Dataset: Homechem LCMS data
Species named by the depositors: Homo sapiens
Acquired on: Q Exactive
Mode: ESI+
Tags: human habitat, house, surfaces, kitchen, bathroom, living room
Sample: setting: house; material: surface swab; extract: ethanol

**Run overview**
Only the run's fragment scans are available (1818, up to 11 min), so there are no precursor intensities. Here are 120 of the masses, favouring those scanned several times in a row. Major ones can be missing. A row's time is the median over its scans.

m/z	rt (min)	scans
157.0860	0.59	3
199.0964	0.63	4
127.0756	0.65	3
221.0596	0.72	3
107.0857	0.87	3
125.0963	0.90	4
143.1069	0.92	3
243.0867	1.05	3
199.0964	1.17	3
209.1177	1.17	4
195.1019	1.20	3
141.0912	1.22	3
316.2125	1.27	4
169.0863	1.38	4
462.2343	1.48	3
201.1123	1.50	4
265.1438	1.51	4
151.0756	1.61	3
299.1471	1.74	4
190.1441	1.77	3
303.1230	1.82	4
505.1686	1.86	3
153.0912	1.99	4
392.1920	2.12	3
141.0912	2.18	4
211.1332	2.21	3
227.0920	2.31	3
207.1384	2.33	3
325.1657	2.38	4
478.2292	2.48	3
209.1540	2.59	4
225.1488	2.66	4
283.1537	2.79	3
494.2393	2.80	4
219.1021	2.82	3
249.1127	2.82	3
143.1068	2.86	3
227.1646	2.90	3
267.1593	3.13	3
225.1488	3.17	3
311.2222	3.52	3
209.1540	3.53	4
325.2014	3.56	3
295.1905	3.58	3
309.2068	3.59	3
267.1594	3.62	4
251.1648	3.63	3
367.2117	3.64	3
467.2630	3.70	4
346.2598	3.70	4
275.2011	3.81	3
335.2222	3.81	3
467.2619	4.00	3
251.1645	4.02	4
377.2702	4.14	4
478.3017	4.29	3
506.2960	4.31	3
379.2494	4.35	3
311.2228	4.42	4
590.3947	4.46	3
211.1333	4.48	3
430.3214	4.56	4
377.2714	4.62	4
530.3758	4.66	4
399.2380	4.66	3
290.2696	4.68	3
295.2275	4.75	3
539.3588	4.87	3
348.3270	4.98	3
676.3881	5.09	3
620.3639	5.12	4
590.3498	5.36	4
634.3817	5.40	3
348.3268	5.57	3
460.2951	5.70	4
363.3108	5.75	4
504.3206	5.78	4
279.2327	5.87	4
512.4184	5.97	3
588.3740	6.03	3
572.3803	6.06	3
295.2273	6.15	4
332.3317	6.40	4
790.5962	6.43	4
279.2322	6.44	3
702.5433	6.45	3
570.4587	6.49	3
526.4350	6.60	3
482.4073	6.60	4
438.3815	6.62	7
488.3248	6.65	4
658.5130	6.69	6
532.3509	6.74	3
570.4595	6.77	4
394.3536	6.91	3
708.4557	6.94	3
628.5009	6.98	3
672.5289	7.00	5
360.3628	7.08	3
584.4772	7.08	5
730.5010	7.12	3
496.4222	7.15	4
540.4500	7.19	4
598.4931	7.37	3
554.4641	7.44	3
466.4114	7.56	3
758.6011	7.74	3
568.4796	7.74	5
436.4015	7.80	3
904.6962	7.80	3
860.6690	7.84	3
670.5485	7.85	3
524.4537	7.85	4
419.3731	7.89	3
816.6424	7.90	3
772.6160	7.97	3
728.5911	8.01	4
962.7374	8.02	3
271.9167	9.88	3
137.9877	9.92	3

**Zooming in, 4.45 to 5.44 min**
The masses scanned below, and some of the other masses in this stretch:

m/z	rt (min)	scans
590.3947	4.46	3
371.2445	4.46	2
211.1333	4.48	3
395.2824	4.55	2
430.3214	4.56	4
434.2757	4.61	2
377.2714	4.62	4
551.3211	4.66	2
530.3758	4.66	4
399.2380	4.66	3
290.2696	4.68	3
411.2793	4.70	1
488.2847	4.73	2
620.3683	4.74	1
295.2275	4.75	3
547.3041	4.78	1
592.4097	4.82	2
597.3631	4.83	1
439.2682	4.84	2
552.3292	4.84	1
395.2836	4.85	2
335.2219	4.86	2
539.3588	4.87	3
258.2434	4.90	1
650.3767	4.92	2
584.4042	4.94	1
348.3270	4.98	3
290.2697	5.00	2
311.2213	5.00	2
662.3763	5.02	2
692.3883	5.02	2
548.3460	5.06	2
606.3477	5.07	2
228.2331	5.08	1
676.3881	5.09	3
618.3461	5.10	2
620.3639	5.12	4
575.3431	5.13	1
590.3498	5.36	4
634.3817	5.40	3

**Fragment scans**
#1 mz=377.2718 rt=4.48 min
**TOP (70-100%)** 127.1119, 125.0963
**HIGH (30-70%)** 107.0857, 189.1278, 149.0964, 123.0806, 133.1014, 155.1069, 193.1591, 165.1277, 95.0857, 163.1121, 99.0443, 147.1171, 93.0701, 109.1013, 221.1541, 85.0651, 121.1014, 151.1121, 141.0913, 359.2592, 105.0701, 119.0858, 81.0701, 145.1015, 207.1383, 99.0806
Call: Tentative formulas, best first: C20H41O4S+ 0.86. If right, neutral C20H40O4S, [M+H]+. If C20H41O4S+: assigned product ions: 207.1383 C13H19O2+, 193.1591 C13H21O+, 189.1278 C13H17O+, 165.1277 C11H17O+, 163.1121 C11H15O+, 155.1069 C9H15O2+, 151.1121 C10H15O+, 149.0964 C10H13O+, 147.1171 C11H15+, 145.1015 C11H13+, 141.0913 C8H13O2+, 133.1014 C10H13+, 127.1119 C8H15O+, 125.0963 C8H13O+, 123.0806 C8H11O+, 121.1014 C9H13+, 119.0858 C9H11+, 109.1013 C8H13+, 107.0857 C8H11+, 105.0701 C8H9+, 99.0806 C6H11O+, 99.0443 C5H7O2+, 95.0857 C7H11+, 93.0701 C7H9+, 85.0651 C5H9O+, 81.0701 C6H9+. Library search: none.

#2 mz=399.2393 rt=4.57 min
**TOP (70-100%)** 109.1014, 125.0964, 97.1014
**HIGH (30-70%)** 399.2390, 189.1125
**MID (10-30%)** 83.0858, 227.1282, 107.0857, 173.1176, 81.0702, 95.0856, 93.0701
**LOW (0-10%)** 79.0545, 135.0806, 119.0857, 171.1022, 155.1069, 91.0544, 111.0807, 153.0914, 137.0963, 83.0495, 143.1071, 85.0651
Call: C21H35O7+; most likely C21H34O7 as [M+H]+. No structure assigned. Confidence 0.74.
Annotated peaks:
- 79.0545 C6H7+
- 81.0702 C6H9+
- 83.0495 C5H7O+
- 83.0858 C6H11+
- 91.0544 C7H7+
- 93.0701 C7H9+
- 95.0856 C7H11+
- 97.1014 C7H13+
- 107.0857 C8H11+
- 109.1014 C8H13+
- 111.0807 C7H11O+
- 119.0857 C9H11+
- 125.0964 C8H13O+
- 135.0806 C9H11O+
- 137.0963 C9H13O+
- 153.0914 C9H13O2+
- 155.1069 C9H15O2+
- 171.1022 C9H15O3+
- 173.1176 C9H17O3+
- 189.1125 C9H17O4+
- 227.1282 C12H19O4+ (loss of C9H16O3)
- 399.2390 C21H35O7+ (precursor)

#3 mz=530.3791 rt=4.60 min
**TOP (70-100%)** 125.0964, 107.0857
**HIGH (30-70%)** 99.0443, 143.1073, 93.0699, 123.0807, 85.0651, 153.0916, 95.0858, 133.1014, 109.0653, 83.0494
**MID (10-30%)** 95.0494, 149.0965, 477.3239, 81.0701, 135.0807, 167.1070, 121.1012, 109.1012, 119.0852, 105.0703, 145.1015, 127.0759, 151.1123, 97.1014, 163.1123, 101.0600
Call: By mass alone: 163.1123 C11H15O+, 153.0916 C9H13O2+, 151.1123 C10H15O+, 149.0965 C10H13O+, 145.1015 C11H13+, 143.1073 C8H15O2+, 135.0807 C9H11O+, 133.1014 C10H13+, 127.0759 C7H11O2+, 125.0964 C8H13O+, 123.0807 C8H11O+, 121.1012 C9H13+, 119.0852 C9H11+, 109.1012 C8H13+, 109.0653 C7H9O+, 107.0857 C8H11+, 105.0703 C8H9+, 101.0600 C5H9O2+, 99.0443 C5H7O2+, 97.1014 C7H13+, 95.0858 C7H11+, 95.0494 C6H7O+, 93.0699 C7H9+, 85.0651 C5H9O+, 83.0494 C5H7O+, 81.0701 C6H9+. No confident formula. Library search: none.

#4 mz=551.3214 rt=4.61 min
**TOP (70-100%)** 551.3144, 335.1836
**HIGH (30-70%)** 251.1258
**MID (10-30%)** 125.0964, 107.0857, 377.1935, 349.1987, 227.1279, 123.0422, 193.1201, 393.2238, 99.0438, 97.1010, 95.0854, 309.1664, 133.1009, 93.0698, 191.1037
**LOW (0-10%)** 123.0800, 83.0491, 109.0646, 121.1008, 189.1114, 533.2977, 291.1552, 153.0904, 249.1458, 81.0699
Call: By mass alone: 133.1009 C10H13+, 125.0964 C8H13O+, 121.1008 C9H13+, 107.0857 C8H11+, 97.1010 C7H13+, 95.0854 C7H11+, 93.0698 C7H9+, 83.0491 C5H7O+, 81.0699 C6H9+. Tentative formulas, best first: C28H48NaO9+ 0.13. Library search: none.

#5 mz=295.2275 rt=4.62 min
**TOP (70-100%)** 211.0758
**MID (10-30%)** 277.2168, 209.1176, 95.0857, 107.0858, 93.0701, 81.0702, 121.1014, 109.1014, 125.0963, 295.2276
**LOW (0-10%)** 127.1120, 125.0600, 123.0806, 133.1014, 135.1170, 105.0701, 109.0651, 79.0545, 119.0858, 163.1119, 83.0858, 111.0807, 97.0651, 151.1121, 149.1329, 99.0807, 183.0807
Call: C18H31O3+; most likely C18H30O3 as [M+H]+. No structure assigned. Confidence 0.95.
Annotated peaks:
- 79.0545 C6H7+
- 81.0702 C6H9+
- 83.0858 C6H11+
- 93.0701 C7H9+
- 95.0857 C7H11+
- 97.0651 C6H9O+ (loss of C12H22O2)
- 99.0807 C6H11O+ (loss of C12H20O2)
- 105.0701 C8H9+ (loss of C10H22O3)
- 107.0858 C8H11+ (loss of C10H20O3)
- 109.0651 C7H9O+ (loss of C11H22O2)
- 109.1014 C8H13+ (loss of C10H18O3)
- 111.0807 C7H11O+ (loss of C11H20O2)
- 119.0858 C9H11+ (loss of C9H20O3)
- 121.1014 C9H13+ (loss of C9H18O3)
- 123.0806 C8H11O+ (loss of C10H20O2)
- 125.0600 C7H9O2+ (loss of C11H22O)
- 125.0963 C8H13O+ (loss of C10H18O2)
- 127.1120 C8H15O+ (loss of C10H16O2)
- 133.1014 C10H13+ (loss of C8H18O3)
- 135.1170 C10H15+ (loss of C8H16O3)
- 149.1329 C11H17+ (loss of C7H14O3)
- 151.1121 C10H15O+ (loss of C8H16O2)
- 163.1119 C11H15O+ (loss of C7H16O2)
- 209.1176 C12H17O3+ (loss of C6H14)
- 277.2168 C18H29O2+ (loss of H2O)
- 295.2276 C18H31O3+ (precursor)

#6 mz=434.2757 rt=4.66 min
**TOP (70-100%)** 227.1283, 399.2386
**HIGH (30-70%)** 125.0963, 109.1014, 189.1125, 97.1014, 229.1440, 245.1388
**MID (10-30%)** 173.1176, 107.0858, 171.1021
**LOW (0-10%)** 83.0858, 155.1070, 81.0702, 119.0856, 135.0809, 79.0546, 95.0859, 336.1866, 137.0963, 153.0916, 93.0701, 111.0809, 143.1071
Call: C21H40NO8+; most likely C21H36O8 as [M+NH4]+. No structure assigned. Confidence 0.98.
Annotated peaks:
- 79.0546 C6H7+
- 81.0702 C6H9+
- 83.0858 C6H11+
- 93.0701 C7H9+
- 95.0859 C7H11+
- 97.1014 C7H13+
- 107.0858 C8H11+
- 109.1014 C8H13+
- 119.0856 C9H11+
- 125.0963 C8H13O+
- 135.0809 C9H11O+
- 137.0963 C9H13O+
- 153.0916 C9H13O2+
- 155.1070 C9H15O2+
- 171.1021 C9H15O3+
- 173.1176 C9H17O3+
- 189.1125 C9H17O4+
- 227.1283 C12H19O4+
- 229.1440 C12H21O4+
- 245.1388 C12H21O5+ (loss of C9H19NO3)
- 399.2386 C21H35O7+ (loss of H2O + NH3)

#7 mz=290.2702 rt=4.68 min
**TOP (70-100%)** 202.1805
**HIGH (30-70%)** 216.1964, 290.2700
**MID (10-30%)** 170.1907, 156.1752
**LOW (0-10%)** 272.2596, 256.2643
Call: C16H36NO3+; most likely C16H35NO3 as [M+H]+. No structure assigned. Confidence 0.84.
Annotated peaks:
- 156.1752 C10H22N+ (loss of C6H14O3)
- 170.1907 C11H24N+ (loss of C5H12O3)
- 202.1805 C11H24NO2+ (loss of C5H12O)
- 216.1964 C12H26NO2+ (loss of C4H10O)
- 272.2596 C16H34NO2+ (loss of H2O)
- 290.2700 C16H36NO3+ (precursor)

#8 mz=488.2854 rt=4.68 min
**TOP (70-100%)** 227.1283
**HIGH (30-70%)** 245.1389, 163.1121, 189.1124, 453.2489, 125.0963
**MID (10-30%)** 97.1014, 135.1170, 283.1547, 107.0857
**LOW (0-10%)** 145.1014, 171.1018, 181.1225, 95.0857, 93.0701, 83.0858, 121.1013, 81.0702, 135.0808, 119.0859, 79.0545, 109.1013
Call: Precursor loses H2O + NH3 to 453.2489. By mass alone: 171.1018 C9H15O3+, 163.1121 C11H15O+, 145.1014 C11H13+, 135.1170 C10H15+, 125.0963 C8H13O+, 121.1013 C9H13+, 107.0857 C8H11+, 97.1014 C7H13+, 95.0857 C7H11+, 93.0701 C7H9+, 83.0858 C6H11+. Tentative formulas, best first: C24H42NO9+ 0.44. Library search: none.

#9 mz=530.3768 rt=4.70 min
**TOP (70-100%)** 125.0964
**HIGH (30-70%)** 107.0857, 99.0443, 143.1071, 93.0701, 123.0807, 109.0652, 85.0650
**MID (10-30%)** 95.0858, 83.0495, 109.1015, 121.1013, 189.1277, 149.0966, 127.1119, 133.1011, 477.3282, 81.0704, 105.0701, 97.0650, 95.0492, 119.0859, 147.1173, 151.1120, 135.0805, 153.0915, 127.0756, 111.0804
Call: By mass alone: 151.1120 C10H15O+, 149.0966 C10H13O+, 147.1173 C11H15+, 143.1071 C8H15O2+, 135.0805 C9H11O+, 133.1011 C10H13+, 127.1119 C8H15O+, 127.0756 C7H11O2+, 125.0964 C8H13O+, 123.0807 C8H11O+, 121.1013 C9H13+, 119.0859 C9H11+, 111.0804 C7H11O+, 109.1015 C8H13+, 109.0652 C7H9O+, 107.0857 C8H11+, 105.0701 C8H9+, 99.0443 C5H7O2+, 97.0650 C6H9O+, 95.0858 C7H11+, 95.0492 C6H7O+, 93.0701 C7H9+, 85.0650 C5H9O+, 83.0495 C5H7O+, 81.0704 C6H9+. Tentative formulas, best first: C32H53NO3P+ 0.17. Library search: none.

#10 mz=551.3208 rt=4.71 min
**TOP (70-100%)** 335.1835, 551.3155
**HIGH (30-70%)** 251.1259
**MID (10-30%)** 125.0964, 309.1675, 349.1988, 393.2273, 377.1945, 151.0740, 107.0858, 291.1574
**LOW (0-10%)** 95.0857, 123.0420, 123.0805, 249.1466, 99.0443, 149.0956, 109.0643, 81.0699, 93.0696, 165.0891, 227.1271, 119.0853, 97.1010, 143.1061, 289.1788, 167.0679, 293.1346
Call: By mass alone: 125.0964 C8H13O+, 123.0805 C8H11O+, 119.0853 C9H11+, 107.0858 C8H11+, 99.0443 C5H7O2+, 97.1010 C7H13+, 95.0857 C7H11+, 93.0696 C7H9+, 81.0699 C6H9+. Tentative formulas, best first: C28H48NaO9+ 0.10. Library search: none.

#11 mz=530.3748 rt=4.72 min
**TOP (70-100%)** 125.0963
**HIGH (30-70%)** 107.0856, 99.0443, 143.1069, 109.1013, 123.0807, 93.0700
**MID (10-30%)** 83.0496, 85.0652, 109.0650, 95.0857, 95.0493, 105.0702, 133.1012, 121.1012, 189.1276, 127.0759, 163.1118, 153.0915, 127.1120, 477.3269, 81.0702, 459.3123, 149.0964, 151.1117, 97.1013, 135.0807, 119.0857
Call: By mass alone: 163.1118 C11H15O+, 153.0915 C9H13O2+, 149.0964 C10H13O+, 143.1069 C8H15O2+, 135.0807 C9H11O+, 133.1012 C10H13+, 127.1120 C8H15O+, 127.0759 C7H11O2+, 125.0963 C8H13O+, 123.0807 C8H11O+, 121.1012 C9H13+, 119.0857 C9H11+, 109.1013 C8H13+, 109.0650 C7H9O+, 107.0856 C8H11+, 105.0702 C8H9+, 99.0443 C5H7O2+, 97.1013 C7H13+, 95.0857 C7H11+, 95.0493 C6H7O+, 93.0700 C7H9+, 85.0652 C5H9O+, 83.0496 C5H7O+, 81.0702 C6H9+. No confident formula. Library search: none.

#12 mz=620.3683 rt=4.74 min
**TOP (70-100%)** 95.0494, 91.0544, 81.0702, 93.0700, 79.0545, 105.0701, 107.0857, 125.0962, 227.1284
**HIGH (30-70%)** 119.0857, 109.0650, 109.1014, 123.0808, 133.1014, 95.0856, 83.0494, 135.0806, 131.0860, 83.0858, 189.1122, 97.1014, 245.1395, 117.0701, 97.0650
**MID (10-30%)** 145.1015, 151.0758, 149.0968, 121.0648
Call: By mass alone: 149.0968 C10H13O+, 145.1015 C11H13+, 135.0806 C9H11O+, 133.1014 C10H13+, 131.0860 C10H11+, 125.0962 C8H13O+, 123.0808 C8H11O+, 121.0648 C8H9O+, 119.0857 C9H11+, 117.0701 C9H9+, 109.1014 C8H13+, 109.0650 C7H9O+, 107.0857 C8H11+, 105.0701 C8H9+, 97.1014 C7H13+, 97.0650 C6H9O+, 95.0856 C7H11+, 95.0494 C6H7O+, 93.0700 C7H9+, 91.0544 C7H7+, 83.0858 C6H11+, 83.0494 C5H7O+, 81.0702 C6H9+, 79.0545 C6H7+. Tentative formulas, best first: C29H55N3O9P+ 0.13. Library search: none.

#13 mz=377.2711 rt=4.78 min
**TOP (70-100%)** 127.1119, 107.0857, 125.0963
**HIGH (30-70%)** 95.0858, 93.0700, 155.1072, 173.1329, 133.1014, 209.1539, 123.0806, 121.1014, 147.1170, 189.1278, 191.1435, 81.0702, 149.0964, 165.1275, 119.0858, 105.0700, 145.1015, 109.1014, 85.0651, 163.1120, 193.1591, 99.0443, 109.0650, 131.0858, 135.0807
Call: Best ion formula, uncertain: C23H37O4+. This scan alone may not settle the call. Confidence 0.76.
Annotated peaks:
- 81.0702 C6H9+
- 85.0651 C5H9O+
- 93.0700 C7H9+
- 95.0858 C7H11+
- 99.0443 C5H7O2+
- 105.0700 C8H9+
- 107.0857 C8H11+
- 109.0650 C7H9O+
- 109.1014 C8H13+
- 119.0858 C9H11+
- 121.1014 C9H13+
- 123.0806 C8H11O+
- 125.0963 C8H13O+
- 127.1119 C8H15O+
- 131.0858 C10H11+
- 133.1014 C10H13+
- 135.0807 C9H11O+
- 145.1015 C11H13+
- 147.1170 C11H15+
- 149.0964 C10H13O+
- 155.1072 C9H15O2+
- 163.1120 C11H15O+
- 165.1275 C11H17O+
- 173.1329 C13H17+
- 189.1278 C13H17O+ (loss of C10H20O3)
- 191.1435 C13H19O+ (loss of C10H18O3)
- 193.1591 C13H21O+ (loss of C10H16O3)
- 209.1539 C13H21O2+ (loss of C10H16O2)

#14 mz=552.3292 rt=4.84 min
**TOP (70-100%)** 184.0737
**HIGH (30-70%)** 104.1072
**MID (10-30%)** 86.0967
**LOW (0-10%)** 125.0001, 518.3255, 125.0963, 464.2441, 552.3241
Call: A weak lead: LPC 18:2;O2, C26H50NO9P, [M+H]+. Confidence 0.89.
Annotated peaks:
- 86.0967 C5H12N+
- 104.1072 C5H14NO+
- 125.0001 C2H6O4P+
- 184.0737 C5H15NO4P+
- 552.3241 C26H51NO9P+ (precursor)

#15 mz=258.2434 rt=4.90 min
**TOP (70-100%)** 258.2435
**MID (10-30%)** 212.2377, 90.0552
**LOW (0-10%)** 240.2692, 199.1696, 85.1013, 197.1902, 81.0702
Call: C15H32NO2+; most likely C15H31NO2 as [M+H]+. No structure assigned. Confidence 0.99. Class: Carboxylic acids and derivatives.
Annotated peaks:
- 81.0702 C6H9+
- 85.1013 C6H13+ (loss of C9H19NO2)
- 90.0552 C3H8NO2+ (loss of C12H24)
- 197.1902 C13H25O+ (loss of C2H7NO)
- 199.1696 C12H23O2+ (loss of C3H9N)
- 212.2377 C14H30N+ (loss of CH2O2)
- 258.2435 C15H32NO2+ (precursor)

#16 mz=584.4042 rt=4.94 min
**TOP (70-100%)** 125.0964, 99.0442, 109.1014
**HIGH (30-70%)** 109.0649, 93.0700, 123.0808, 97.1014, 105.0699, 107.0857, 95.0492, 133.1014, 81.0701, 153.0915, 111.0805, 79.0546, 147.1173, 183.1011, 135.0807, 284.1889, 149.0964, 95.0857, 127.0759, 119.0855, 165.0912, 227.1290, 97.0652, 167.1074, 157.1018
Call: By mass alone: 167.1074 C10H15O2+, 157.1018 C12H13+, 149.0964 C10H13O+, 147.1173 C11H15+, 135.0807 C9H11O+, 133.1014 C10H13+, 127.0759 C7H11O2+, 125.0964 C8H13O+, 123.0808 C8H11O+, 119.0855 C9H11+, 111.0805 C7H11O+, 109.1014 C8H13+, 109.0649 C7H9O+, 107.0857 C8H11+, 105.0699 C8H9+, 99.0442 C5H7O2+, 97.1014 C7H13+, 97.0652 C6H9O+, 95.0857 C7H11+, 95.0492 C6H7O+, 93.0700 C7H9+, 81.0701 C6H9+, 79.0546 C6H7+. No confident formula. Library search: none.

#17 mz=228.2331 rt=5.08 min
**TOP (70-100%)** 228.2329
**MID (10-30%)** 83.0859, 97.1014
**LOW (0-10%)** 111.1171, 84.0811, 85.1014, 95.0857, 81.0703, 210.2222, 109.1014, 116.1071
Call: C14H30NO+; most likely C14H29NO as [M+H]+. No structure assigned. Confidence 0.93.
Annotated peaks:
- 81.0703 C6H9+
- 83.0859 C6H11+ (loss of C8H19NO)
- 84.0811 C5H10N+ (loss of C9H20O)
- 85.1014 C6H13+ (loss of C8H17NO)
- 95.0857 C7H11+
- 97.1014 C7H13+ (loss of C7H17NO)
- 109.1014 C8H13+
- 111.1171 C8H15+ (loss of C6H15NO)
- 116.1071 C6H14NO+ (loss of C8H16)
- 210.2222 C14H28N+ (loss of H2O)
- 228.2329 C14H30NO+ (precursor)
Structure candidates for C14H29NO [M+H]+, most likely first:
- N-tetradecylidenehydroxylamine, CCCCCCCCCCCCCC=NO (0.19)
- none of these (0.81)

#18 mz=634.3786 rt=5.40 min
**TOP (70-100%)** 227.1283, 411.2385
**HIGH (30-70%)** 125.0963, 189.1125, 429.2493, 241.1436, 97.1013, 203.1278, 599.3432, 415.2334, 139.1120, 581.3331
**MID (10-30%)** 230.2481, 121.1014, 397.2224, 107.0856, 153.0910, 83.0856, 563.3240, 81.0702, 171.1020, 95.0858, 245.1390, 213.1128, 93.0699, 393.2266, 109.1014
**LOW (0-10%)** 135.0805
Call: Ion formula C31H56NO12+; adduct and structure open. Confidence 0.99.
Annotated peaks:
- 81.0702 C6H9+
- 83.0856 C6H11+
- 93.0699 C7H9+
- 95.0858 C7H11+
- 97.1013 C7H13+
- 107.0856 C8H11+
- 109.1014 C8H13+
- 121.1014 C9H13+
- 125.0963 C8H13O+
- 135.0805 C9H11O+
- 139.1120 C9H15O+
- 153.0910 C9H13O2+
- 171.1020 C9H15O3+
- 189.1125 C9H17O4+
- 203.1278 C10H19O4+
- 213.1128 C11H17O4+
- 227.1283 C12H19O4+
- 230.2481 C14H32NO+
- 241.1436 C13H21O4+
- 245.1390 C12H21O5+
- 397.2224 C21H33O7+
- 411.2385 C22H35O7+
- 415.2334 C21H35O8+
- 429.2493 C22H37O8+
- 563.3240 C31H47O9+
- 581.3331 C31H49O10+ (loss of 2 H2O + NH3)
- 599.3432 C31H51O11+ (loss of H2O + NH3)

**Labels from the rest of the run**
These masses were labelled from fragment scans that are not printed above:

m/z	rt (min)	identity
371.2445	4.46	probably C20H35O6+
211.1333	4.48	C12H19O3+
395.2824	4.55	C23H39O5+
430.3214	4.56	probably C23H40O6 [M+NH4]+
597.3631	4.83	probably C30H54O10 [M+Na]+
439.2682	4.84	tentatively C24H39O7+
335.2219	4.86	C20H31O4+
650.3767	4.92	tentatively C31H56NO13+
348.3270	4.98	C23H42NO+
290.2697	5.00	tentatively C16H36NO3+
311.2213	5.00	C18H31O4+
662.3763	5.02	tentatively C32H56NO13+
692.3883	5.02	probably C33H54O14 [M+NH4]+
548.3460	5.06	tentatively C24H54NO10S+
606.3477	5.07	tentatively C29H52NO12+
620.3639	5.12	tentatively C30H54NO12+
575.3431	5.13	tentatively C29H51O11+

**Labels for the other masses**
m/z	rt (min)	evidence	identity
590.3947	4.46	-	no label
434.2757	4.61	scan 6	probably C21H36O8 [M+NH4]+
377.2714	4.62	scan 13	tentatively C23H37O4+
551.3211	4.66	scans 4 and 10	no label
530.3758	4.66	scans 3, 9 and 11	no label
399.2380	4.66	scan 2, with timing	probably [M+H-H2O]+ of the molecule that gives 434.2757 (C21H36O8)
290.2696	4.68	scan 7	probably C16H35NO3 [M+H]+
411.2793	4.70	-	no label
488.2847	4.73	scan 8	no label
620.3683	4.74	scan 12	no label
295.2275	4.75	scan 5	probably C18H30O3 [M+H]+
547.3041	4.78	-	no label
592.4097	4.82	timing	probably [M+NH4]+ of the molecule that gives 597.3631 (C30H54O10)
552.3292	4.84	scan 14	tentatively LPC 18:2;O2, C26H50NO9P [M+H]+
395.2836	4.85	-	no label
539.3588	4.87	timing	probably [M+H-2H2O]+ of the molecule that gives 597.3631 (C30H54O10)
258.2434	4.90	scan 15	probably C15H31NO2 [M+H]+
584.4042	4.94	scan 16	no label
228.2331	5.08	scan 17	probably C14H29NO [M+H]+
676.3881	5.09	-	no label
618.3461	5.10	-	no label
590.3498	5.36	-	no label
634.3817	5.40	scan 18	C31H56NO12+

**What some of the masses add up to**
- At 4.61 min, 2 masses probably come from one molecule, C21H36O8: 434.2757 [M+NH4]+ and 399.2380 [M+H-H2O]+.
- At 4.83 min, 3 masses probably come from one molecule, C30H54O10: 597.3631 [M+Na]+, 592.4097 [M+NH4]+ and 539.3588 [M+H-2H2O]+.